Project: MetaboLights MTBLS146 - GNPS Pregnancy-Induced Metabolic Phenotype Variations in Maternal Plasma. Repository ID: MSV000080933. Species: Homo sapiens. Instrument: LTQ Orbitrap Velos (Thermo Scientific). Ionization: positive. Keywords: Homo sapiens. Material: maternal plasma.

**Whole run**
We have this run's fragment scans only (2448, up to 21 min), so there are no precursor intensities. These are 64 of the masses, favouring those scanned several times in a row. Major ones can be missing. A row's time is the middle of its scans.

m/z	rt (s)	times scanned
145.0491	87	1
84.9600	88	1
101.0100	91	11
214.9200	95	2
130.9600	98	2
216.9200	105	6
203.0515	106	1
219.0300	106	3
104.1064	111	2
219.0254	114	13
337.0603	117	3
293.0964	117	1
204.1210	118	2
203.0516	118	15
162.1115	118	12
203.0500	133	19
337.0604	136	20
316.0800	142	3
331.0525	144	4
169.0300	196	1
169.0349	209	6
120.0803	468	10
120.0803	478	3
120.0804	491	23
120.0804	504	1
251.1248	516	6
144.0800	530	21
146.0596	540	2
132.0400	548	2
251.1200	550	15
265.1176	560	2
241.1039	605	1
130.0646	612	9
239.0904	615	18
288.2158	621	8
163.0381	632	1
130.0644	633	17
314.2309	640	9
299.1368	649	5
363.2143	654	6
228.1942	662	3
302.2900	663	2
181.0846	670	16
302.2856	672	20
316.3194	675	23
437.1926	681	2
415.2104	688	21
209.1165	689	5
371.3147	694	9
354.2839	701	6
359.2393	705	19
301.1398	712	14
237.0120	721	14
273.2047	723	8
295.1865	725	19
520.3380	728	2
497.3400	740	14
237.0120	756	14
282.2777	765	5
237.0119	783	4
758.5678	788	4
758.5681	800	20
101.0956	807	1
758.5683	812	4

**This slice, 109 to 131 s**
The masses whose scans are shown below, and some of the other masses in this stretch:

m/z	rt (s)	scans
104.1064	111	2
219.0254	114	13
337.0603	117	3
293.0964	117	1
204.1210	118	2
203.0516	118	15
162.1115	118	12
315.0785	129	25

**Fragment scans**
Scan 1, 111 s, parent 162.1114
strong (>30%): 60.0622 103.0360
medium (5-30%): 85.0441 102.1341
Tentative composition C7H16NO3+. A better scan would help confirm this. Some main peaks are unassigned, so the spectrum may be mixed.

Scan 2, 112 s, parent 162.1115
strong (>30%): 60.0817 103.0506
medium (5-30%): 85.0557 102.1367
Tentative composition C7H16NO3+. A better scan would help confirm this. Some main peaks are unassigned, so the spectrum may be mixed.

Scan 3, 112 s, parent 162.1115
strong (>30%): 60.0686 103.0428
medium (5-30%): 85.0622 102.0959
Tentative composition C7H16NO3+. A better scan would help confirm this. Some main peaks are unassigned, so the spectrum may be mixed.

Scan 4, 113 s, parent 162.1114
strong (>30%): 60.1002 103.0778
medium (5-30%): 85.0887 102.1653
Tentative composition C7H16NO3+. Some main peaks are unassigned, so the spectrum may be mixed.

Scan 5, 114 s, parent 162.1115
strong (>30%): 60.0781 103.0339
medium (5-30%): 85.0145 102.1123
Tentative composition C7H16NO3+. A better scan would help confirm this. Some main peaks are unassigned, so the spectrum may be mixed.

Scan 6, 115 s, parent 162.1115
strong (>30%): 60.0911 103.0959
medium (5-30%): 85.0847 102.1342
The ion is C7H16NO3+. A better scan would help confirm this. Some main peaks are unassigned, so the spectrum may be mixed.

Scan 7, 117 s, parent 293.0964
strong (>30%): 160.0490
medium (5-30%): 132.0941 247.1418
[M+H]+ of C10H16N2O8, probably EDTA, O=C(O)CN(CCN(CC(=O)O)CC(=O)O)CC(=O)O. Estimated probability 0.86. Class: Carboxylic acids and derivatives. A better scan would help confirm this.
Possible structures for C10H16N2O8 [M+H]+ (probability):
- EDTA, O=C(O)CN(CCN(CC(=O)O)CC(=O)O)CC(=O)O: 86%
- not listed: 14%

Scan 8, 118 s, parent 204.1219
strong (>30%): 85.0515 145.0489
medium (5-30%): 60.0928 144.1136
The ion is C9H18NO4+. A better scan would help confirm this. Estimated probability 0.92.
Assigned peaks:
- 145.0489 C6H9O4+

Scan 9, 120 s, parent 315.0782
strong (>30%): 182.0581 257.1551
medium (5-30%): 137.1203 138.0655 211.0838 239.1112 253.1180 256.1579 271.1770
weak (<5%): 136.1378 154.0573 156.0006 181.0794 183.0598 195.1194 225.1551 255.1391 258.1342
Tentative composition C10H16N2NaO8+. A better scan would help confirm this. Some main peaks are unassigned, so the spectrum may be mixed.

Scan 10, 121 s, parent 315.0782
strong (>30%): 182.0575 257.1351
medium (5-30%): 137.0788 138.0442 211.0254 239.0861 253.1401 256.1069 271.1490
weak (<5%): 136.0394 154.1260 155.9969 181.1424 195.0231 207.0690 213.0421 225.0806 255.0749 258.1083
Tentative composition C10H16N2NaO8+. A better scan would help confirm this. Some main peaks are unassigned, so the spectrum may be mixed.

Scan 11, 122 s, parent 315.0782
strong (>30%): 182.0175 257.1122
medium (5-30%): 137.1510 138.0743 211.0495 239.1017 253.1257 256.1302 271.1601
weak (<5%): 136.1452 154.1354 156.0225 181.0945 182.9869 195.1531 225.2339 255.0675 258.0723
Tentative composition C10H16N2NaO8+. A better scan would help confirm this. Some main peaks are unassigned, so the spectrum may be mixed.

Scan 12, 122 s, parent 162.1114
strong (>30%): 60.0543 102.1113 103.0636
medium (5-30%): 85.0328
Tentative composition C7H16NO3+. A better scan would help confirm this.

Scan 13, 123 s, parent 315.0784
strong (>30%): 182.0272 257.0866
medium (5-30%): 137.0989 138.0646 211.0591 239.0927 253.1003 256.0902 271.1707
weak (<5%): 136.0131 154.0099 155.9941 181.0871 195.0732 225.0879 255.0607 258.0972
[M+Na]+ of C10H16N2O8, probably EDTA, O=C(O)CN(CCN(CC(=O)O)CC(=O)O)CC(=O)O. A better scan would help confirm this. Estimated probability 0.71.
Possible structures for C10H16N2O8 [M+Na]+ (probability):
- EDTA, O=C(O)CN(CCN(CC(=O)O)CC(=O)O)CC(=O)O: 71%
- not listed: 29%
Assigned peaks:
- 211.0591 C8H12NaO5+
- 154.0099 C4H5NNaO4+

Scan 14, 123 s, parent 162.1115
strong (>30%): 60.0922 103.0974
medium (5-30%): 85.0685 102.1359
Tentative composition C7H16NO3+. A better scan would help confirm this. Some main peaks are unassigned, so the spectrum may be mixed.

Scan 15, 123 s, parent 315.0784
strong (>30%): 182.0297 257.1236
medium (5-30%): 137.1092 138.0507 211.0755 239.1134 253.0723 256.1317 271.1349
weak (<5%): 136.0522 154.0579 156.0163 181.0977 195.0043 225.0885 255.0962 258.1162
Tentative composition C10H16N2NaO8+. A better scan would help confirm this. Some main peaks are unassigned, so the spectrum may be mixed.

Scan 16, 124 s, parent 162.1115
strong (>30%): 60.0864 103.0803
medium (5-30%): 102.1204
Tentative composition C7H16NO3+. A better scan would help confirm this. Some main peaks are unassigned, so the spectrum may be mixed.

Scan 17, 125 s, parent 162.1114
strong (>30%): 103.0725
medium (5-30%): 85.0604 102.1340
Tentative composition C7H16NO3+. A better scan would help confirm this. Some main peaks are unassigned, so the spectrum may be mixed.

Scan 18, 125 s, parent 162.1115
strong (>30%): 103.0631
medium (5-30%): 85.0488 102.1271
Tentative composition C7H16NO3+. A better scan would help confirm this. Estimated probability 0.73.

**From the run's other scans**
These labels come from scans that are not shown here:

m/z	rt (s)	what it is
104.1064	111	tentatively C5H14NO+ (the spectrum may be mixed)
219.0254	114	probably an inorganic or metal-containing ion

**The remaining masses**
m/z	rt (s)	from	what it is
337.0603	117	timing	probably [M+2Na-H]+ of the molecule that gives 293.0964 (likely EDTA), usually a lab contaminant
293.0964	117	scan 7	likely EDTA, C10H16N2O8 [M+H]+, usually a lab contaminant
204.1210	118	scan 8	probably C9H18NO4+
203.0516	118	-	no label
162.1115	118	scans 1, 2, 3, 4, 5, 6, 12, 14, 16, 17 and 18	tentatively C7H16NO3+ (the spectrum may be mixed)
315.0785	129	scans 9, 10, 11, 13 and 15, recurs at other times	likely EDTA, C10H16N2O8 [M+Na]+, usually a lab contaminant (perhaps background, or a peak's tail)

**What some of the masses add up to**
- At 117 s, 2 masses probably come from one molecule, likely EDTA (C10H16N2O8), usually a lab contaminant: 293.0964 [M+H]+ and 337.0603 [M+2Na-H]+.